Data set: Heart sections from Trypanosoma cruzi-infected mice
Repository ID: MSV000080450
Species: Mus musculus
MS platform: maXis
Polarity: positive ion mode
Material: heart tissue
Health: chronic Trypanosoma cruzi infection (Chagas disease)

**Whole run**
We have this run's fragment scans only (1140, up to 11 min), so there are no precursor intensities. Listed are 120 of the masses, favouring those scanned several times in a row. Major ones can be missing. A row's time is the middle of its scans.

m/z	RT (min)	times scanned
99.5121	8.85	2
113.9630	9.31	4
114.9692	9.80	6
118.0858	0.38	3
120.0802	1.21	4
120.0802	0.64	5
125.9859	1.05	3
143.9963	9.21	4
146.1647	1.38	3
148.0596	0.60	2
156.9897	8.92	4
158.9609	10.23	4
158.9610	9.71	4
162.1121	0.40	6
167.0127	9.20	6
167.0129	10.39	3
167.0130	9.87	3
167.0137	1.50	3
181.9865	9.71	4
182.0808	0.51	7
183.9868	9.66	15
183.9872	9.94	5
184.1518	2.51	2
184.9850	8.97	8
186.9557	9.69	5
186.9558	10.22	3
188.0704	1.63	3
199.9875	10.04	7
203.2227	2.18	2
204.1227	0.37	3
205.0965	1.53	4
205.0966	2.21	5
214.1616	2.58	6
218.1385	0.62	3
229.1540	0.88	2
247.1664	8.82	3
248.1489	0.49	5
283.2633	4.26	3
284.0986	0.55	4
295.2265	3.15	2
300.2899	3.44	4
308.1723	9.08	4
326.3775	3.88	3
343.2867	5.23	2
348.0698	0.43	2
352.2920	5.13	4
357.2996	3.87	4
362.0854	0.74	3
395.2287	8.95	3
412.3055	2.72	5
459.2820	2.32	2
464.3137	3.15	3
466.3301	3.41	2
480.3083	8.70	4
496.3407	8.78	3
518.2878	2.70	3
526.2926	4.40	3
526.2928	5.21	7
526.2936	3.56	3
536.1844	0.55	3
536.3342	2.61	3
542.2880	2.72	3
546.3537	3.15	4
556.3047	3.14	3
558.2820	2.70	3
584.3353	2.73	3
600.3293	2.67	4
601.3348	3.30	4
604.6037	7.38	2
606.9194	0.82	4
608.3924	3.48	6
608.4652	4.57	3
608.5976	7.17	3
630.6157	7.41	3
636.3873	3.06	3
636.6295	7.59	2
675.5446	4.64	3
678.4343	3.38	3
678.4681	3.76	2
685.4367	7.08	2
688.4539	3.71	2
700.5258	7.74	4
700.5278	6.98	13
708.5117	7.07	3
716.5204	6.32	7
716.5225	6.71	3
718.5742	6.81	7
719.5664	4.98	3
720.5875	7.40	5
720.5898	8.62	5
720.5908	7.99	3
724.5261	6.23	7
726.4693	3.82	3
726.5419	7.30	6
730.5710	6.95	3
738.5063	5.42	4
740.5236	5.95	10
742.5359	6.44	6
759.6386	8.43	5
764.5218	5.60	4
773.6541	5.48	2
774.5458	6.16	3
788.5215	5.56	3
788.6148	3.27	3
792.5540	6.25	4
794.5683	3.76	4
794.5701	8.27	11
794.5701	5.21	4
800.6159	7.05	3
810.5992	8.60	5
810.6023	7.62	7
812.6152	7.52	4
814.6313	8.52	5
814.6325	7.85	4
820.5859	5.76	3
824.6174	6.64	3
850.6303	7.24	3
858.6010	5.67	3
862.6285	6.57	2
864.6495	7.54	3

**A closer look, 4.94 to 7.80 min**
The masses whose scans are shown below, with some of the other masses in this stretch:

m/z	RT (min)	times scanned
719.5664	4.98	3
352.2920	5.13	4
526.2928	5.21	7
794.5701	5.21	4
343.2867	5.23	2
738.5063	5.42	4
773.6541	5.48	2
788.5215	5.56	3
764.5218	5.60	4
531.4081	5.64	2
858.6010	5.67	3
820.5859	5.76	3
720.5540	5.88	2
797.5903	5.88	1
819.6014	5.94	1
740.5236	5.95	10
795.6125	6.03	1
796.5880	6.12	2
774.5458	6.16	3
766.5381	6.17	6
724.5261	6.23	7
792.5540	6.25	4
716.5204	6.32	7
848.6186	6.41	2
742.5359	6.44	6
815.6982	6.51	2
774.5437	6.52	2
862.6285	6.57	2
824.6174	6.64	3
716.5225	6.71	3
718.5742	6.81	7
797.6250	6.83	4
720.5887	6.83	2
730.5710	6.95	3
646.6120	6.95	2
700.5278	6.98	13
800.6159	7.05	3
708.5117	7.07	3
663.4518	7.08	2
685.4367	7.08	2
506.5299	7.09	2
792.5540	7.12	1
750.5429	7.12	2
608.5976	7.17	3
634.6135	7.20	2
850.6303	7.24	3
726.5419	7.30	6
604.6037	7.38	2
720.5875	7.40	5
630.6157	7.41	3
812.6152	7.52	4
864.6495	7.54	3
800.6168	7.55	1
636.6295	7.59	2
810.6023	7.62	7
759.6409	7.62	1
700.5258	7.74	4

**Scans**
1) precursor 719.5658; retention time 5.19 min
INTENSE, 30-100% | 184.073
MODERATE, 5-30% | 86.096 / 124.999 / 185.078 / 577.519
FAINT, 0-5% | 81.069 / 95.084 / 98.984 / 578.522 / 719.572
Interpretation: C39H80N2O7P+; most likely C39H79N2O7P as [M+H]+. No structure assigned. Confidence 0.88.
Fragment ions: m/z 86.096 C5H12N+ | m/z 719.572 precursor

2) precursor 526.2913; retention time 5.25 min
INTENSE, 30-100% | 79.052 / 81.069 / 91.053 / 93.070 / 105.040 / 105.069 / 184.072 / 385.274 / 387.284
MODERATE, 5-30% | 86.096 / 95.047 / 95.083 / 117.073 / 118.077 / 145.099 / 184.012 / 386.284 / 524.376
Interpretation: Best ion formula, uncertain: C27H45NO7P+. Confidence 0.74.
Fragment ions: m/z 81.069 C6H9+ | m/z 86.096 C5H12N+ | m/z 91.053 C7H7+ | m/z 93.070 C7H9+ | m/z 95.047 C6H7O+ | m/z 105.069 C8H9+ | m/z 145.099 C11H13+ | m/z 385.274 C25H37O3+ | m/z 387.284 C25H39O3+

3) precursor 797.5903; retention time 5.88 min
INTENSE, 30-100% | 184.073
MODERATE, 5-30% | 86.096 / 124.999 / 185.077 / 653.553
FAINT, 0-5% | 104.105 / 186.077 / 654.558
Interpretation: Best ion formula, uncertain: C45H83NO8P+.

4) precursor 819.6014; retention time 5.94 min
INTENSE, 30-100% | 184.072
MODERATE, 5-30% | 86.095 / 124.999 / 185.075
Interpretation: Best ion formula, uncertain: C47H84N2O7P+. Another ion of the same compound would help confirm this. Confidence 0.58.
Fragment ions: m/z 86.095 C5H12N+

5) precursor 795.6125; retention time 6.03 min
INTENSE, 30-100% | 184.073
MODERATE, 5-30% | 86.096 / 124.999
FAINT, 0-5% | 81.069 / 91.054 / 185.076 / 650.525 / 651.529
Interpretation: Likely the lipid PC O-38:5 (C46H84NO7P, [M+H]+). The selected precursor is its M+1 isotope peak. Confidence 0.75.

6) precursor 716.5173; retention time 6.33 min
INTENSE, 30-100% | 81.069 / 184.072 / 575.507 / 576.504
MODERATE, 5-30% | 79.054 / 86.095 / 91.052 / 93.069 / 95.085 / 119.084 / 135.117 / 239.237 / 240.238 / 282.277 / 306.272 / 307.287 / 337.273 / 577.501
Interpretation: The ion is C39H75NO8P+. Confidence 0.90.
Fragment ions: m/z 79.054 C6H7+ | m/z 81.069 C6H9+ | m/z 86.095 C5H12N+ | m/z 93.069 C7H9+ | m/z 95.085 C7H11+ | m/z 119.084 C9H11+ | m/z 135.117 C10H15+ | m/z 239.237 C16H31O+ | m/z 282.277 C18H36NO+ | m/z 337.273 C21H37O3+ | m/z 576.504 C33H71NO4P+

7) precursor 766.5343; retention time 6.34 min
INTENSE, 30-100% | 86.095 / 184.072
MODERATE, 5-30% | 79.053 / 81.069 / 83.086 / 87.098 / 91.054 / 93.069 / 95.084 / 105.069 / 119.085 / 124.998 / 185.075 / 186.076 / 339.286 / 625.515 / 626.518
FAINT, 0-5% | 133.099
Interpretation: The ion is C43H77NO8P+. Confidence 0.93. Class: Glycerophospholipids. This scan alone may not settle the call.
Fragment ions: m/z 79.053 C6H7+ | m/z 81.069 C6H9+ | m/z 83.086 C6H11+ | m/z 86.095 C5H12N+ | m/z 91.054 C7H7+ | m/z 93.069 C7H9+ | m/z 95.084 C7H11+ | m/z 105.069 C8H9+ | m/z 119.085 C9H11+ | m/z 339.286 C21H39O3+ | m/z 625.515 C41H69O4+

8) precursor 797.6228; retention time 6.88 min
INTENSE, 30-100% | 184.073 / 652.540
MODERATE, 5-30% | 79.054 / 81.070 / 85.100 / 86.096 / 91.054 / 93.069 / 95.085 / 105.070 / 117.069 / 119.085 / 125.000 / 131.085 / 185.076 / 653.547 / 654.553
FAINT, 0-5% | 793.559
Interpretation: Best ion formula, uncertain: C45H86N2O7P+. Another ion of the same compound would help confirm this. Confidence 0.61.
Fragment ions: m/z 79.054 C6H7+ | m/z 81.070 C6H9+ | m/z 85.100 C6H13+ | m/z 86.096 C5H12N+ | m/z 91.054 C7H7+ | m/z 93.069 C7H9+ | m/z 95.085 C7H11+ | m/z 105.070 C8H9+ | m/z 117.069 C9H9+ | m/z 119.085 C9H11+ | m/z 131.085 C10H11+ | m/z 652.540 C39H75NO4P+

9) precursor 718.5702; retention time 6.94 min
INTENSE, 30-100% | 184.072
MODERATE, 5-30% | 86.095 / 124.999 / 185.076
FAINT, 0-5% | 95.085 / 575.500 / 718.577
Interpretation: Lipid: PC O-32:1 (C40H80NO7P, [M+H]+).
Fragment ions: m/z 86.095 C5H12N+ | m/z 718.577 precursor

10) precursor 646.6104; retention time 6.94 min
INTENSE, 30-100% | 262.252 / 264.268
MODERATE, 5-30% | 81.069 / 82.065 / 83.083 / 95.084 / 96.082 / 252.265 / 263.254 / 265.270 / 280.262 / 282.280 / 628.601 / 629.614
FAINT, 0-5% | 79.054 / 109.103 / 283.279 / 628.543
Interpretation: Lipid: Cer 42:3;O2 (C42H79NO3, [M+H]+). Only the total of carbons and double bonds is known.
Fragment ions: m/z 81.069 C6H9+ | m/z 82.065 C5H8N+ | m/z 95.084 C7H11+ | m/z 252.265 C17H34N+ | m/z 262.252 C18H32N+ | m/z 264.268 C18H34N+ | m/z 280.262 C18H34NO+ | m/z 282.280 C18H36NO+ | m/z 628.601 C42H78NO2+

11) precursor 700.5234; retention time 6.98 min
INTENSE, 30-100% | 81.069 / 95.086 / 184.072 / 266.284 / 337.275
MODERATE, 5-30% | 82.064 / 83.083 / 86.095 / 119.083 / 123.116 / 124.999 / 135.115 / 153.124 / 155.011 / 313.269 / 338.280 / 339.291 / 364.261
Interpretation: The ion is C39H75NO7P+. Confidence 0.94.
Fragment ions: m/z 81.069 C6H9+ | m/z 82.064 C5H8N+ | m/z 86.095 C5H12N+ | m/z 95.086 C7H11+ | m/z 123.116 C9H15+ | m/z 135.115 C10H15+ | m/z 266.284 C18H36N+ | m/z 313.269 C19H37O3+

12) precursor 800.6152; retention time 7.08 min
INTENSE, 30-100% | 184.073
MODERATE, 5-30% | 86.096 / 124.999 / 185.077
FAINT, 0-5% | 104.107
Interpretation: The ion is C45H87NO8P+. Confidence 1.00.
Fragment ions: m/z 86.096 C5H12N+

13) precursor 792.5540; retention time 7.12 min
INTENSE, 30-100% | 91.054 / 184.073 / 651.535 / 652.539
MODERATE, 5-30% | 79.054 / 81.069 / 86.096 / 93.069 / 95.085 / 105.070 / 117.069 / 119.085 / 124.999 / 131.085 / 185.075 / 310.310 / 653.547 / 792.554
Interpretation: The ion is C45H79NO8P+. Confidence 1.00. Class: Glycerophospholipids.
Fragment ions: m/z 79.054 C6H7+ | m/z 81.069 C6H9+ | m/z 86.096 C5H12N+ | m/z 91.054 C7H7+ | m/z 93.069 C7H9+ | m/z 95.085 C7H11+ | m/z 105.070 C8H9+ | m/z 117.069 C9H9+ | m/z 119.085 C9H11+ | m/z 131.085 C10H11+ | m/z 310.310 C20H40NO+ | m/z 651.535 C43H71O4+ | m/z 653.547 C43H73O4+ | m/z 792.554 precursor

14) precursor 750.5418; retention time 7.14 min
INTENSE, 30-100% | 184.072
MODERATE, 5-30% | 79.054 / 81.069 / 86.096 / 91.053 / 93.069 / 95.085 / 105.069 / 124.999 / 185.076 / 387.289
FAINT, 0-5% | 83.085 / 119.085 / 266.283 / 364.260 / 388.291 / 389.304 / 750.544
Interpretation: The ion is C43H77NO7P+. Confidence 0.95.
Fragment ions: m/z 79.054 C6H7+ | m/z 81.069 C6H9+ | m/z 83.085 C6H11+ | m/z 86.096 C5H12N+ | m/z 91.053 C7H7+ | m/z 93.069 C7H9+ | m/z 95.085 C7H11+ | m/z 105.069 C8H9+ | m/z 387.289 C25H39O3+ | m/z 750.544 precursor

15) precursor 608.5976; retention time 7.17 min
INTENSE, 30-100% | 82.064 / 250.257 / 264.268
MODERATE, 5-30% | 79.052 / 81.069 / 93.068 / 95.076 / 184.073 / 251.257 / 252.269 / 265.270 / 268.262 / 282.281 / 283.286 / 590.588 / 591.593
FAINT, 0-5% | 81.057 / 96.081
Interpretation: Cer 18:1;O2/21:0, C39H77NO3, [M+H]+; ceramide by its class-specific fragments.
Fragment ions: m/z 81.069 C6H9+ | m/z 82.064 C5H8N+ | m/z 96.081 C6H10N+ | m/z 252.269 C17H34N+ | m/z 264.268 C18H34N+ | m/z 268.262 C17H34NO+ | m/z 590.588 C39H76NO2+

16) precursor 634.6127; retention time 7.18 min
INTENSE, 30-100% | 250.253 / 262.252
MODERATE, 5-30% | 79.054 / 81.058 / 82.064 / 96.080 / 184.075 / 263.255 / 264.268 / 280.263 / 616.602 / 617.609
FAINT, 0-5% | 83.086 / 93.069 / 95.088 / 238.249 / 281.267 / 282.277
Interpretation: C41H80NO3+; most likely C41H79NO3 as [M+H]+. No structure assigned. Confidence 0.96.
Fragment ions: m/z 79.054 C6H7+ | m/z 82.064 C5H8N+ | m/z 83.086 C6H11+ | m/z 93.069 C7H9+ | m/z 96.080 C6H10N+ | m/z 250.253 C17H32N+ | m/z 262.252 C18H32N+ | m/z 264.268 C18H34N+ | m/z 280.263 C18H34NO+ | m/z 282.277 C18H36NO+ | m/z 616.602 C41H78NO2+

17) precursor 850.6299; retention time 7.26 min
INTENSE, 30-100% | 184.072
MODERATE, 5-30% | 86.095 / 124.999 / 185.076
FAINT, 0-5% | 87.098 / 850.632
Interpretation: The ion is C49H89NO8P+. Confidence 0.98.
Fragment ions: m/z 86.095 C5H12N+ | m/z 850.632 precursor

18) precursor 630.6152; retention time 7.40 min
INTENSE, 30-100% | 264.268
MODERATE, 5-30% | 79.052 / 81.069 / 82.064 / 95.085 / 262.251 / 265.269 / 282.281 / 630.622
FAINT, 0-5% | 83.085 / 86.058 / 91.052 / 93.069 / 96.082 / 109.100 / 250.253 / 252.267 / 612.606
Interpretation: Cer 18:1;O2/24:1, C42H81NO3, [M+H-H2O]+; ceramide by its class-specific fragments.
Fragment ions: m/z 81.069 C6H9+ | m/z 82.064 C5H8N+ | m/z 95.085 C7H11+ | m/z 109.100 C8H13+ | m/z 252.267 C17H34N+ | m/z 262.251 C18H32N+ | m/z 264.268 C18H34N+ | m/z 630.622 precursor

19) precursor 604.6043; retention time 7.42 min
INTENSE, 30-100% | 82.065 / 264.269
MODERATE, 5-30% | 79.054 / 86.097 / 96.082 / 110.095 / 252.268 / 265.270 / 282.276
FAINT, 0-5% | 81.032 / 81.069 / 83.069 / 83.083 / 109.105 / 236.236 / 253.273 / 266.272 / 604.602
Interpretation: Lipid: Cer 18:1;O2/22:0 (C40H79NO3, [M+H-H2O]+).
Fragment ions: m/z 79.054 C6H7+ | m/z 82.065 C5H8N+ | m/z 110.095 C7H12N+ | m/z 252.268 C17H34N+ | m/z 264.269 C18H34N+ | m/z 282.276 C18H36NO+ | m/z 604.602 precursor

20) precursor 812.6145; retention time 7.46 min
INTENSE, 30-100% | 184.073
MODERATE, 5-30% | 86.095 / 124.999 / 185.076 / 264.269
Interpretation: Level 3: PC 38:3 | C46H86NO8P | [M+H]+.
Fragment ions: m/z 86.095 C5H12N+ | m/z 264.269 C18H34N+

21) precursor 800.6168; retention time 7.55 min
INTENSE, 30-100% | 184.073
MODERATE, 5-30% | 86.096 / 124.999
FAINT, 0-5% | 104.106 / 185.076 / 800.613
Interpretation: The ion is C45H87NO8P+. Confidence 1.00.
Fragment ions: m/z 86.096 C5H12N+ | m/z 800.613 precursor

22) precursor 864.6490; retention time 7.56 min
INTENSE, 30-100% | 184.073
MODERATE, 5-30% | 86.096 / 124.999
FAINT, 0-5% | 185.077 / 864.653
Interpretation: Lipid: PC 42:5 (C50H90NO8P, [M+H]+).
Fragment ions: m/z 86.096 C5H12N+ | m/z 864.653 precursor

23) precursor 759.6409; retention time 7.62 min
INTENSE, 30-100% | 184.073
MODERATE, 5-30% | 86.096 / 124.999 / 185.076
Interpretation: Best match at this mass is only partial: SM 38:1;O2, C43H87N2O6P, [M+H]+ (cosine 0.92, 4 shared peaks). Ranked ion formulas (unconfirmed): C43H88N2O6P+, score 0.08. Low-mass fragments fit 86.096 C5H12N+.

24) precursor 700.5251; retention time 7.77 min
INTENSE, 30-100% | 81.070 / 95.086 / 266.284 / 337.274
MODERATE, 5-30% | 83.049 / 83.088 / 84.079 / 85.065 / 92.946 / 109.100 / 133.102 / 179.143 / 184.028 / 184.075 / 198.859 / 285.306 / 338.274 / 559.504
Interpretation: The ion is C39H75NO7P+. Confidence 0.97.
Fragment ions: m/z 81.070 C6H9+ | m/z 83.049 C5H7O+ | m/z 85.065 C5H9O+ | m/z 95.086 C7H11+ | m/z 109.100 C8H13+ | m/z 179.143 C12H19O+ | m/z 266.284 C18H36N+ | m/z 559.504 C37H67O3+

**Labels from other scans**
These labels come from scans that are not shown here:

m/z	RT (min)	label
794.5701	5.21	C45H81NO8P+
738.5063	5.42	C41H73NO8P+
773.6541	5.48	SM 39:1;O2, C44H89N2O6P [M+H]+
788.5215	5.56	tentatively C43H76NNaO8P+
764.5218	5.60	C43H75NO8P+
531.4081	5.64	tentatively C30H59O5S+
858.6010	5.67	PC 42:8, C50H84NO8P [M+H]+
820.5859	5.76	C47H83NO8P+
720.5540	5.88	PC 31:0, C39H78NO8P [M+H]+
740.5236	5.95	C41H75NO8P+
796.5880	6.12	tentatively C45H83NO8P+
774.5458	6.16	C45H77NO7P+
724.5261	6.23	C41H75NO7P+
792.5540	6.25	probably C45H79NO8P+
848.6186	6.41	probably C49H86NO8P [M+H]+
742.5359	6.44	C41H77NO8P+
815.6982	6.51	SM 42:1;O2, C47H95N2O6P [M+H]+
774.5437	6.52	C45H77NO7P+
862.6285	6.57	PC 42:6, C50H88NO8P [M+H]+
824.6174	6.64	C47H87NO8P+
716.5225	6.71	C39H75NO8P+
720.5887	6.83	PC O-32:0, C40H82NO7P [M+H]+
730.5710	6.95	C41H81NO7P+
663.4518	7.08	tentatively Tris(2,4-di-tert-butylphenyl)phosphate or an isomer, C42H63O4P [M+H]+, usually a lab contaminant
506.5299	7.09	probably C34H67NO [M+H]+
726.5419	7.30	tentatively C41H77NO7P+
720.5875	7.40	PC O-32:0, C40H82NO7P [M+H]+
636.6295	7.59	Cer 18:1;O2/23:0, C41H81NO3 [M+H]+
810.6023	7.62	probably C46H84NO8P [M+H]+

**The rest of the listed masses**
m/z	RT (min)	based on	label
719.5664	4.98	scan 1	probably C39H79N2O7P [M+H]+
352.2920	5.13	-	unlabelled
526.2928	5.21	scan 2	tentatively C27H45NO7P+
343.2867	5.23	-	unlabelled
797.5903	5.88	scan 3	perhaps an isotope peak of C45H83NO8P+
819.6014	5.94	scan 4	tentatively C47H84N2O7P+
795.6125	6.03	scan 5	perhaps an isotope peak of C46H85NO7P+
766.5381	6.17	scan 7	probably C43H77NO8P+
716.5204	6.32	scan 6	C39H75NO8P+
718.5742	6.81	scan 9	PC O-32:1, C40H80NO7P [M+H]+
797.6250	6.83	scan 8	tentatively C45H86N2O7P+
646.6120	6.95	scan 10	Cer 42:3;O2, C42H79NO3 [M+H]+
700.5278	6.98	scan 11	C39H75NO7P+
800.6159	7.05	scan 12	C45H87NO8P+
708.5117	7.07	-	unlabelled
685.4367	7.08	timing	probably [M+Na]+ of the molecule that gives 663.4518 (tentatively Tris(2,4-di-tert-butylphenyl)phosphate or an isomer), usually a lab contaminant
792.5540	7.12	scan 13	C45H79NO8P+
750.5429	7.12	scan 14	C43H77NO7P+
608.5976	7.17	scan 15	Cer 18:1;O2/21:0, C39H77NO3 [M+H]+
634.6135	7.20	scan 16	probably C41H79NO3 [M+H]+
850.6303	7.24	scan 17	C49H89NO8P+
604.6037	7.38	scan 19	Cer 18:1;O2/22:0, C40H79NO3 [M+H-H2O]+
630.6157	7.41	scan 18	Cer 18:1;O2/24:1, C42H81NO3 [M+H-H2O]+
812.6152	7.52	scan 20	PC 38:3, C46H86NO8P [M+H]+
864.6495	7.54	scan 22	PC 42:5, C50H90NO8P [M+H]+
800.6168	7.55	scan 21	C45H87NO8P+
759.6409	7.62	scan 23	unlabelled
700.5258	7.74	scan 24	C39H75NO7P+

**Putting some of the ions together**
- At 7.08 min, 2 masses probably come from one molecule, tentatively Tris(2,4-di-tert-butylphenyl)phosphate or an isomer (C42H63O4P), usually a lab contaminant: 663.4518 [M+H]+ and 685.4367 [M+Na]+.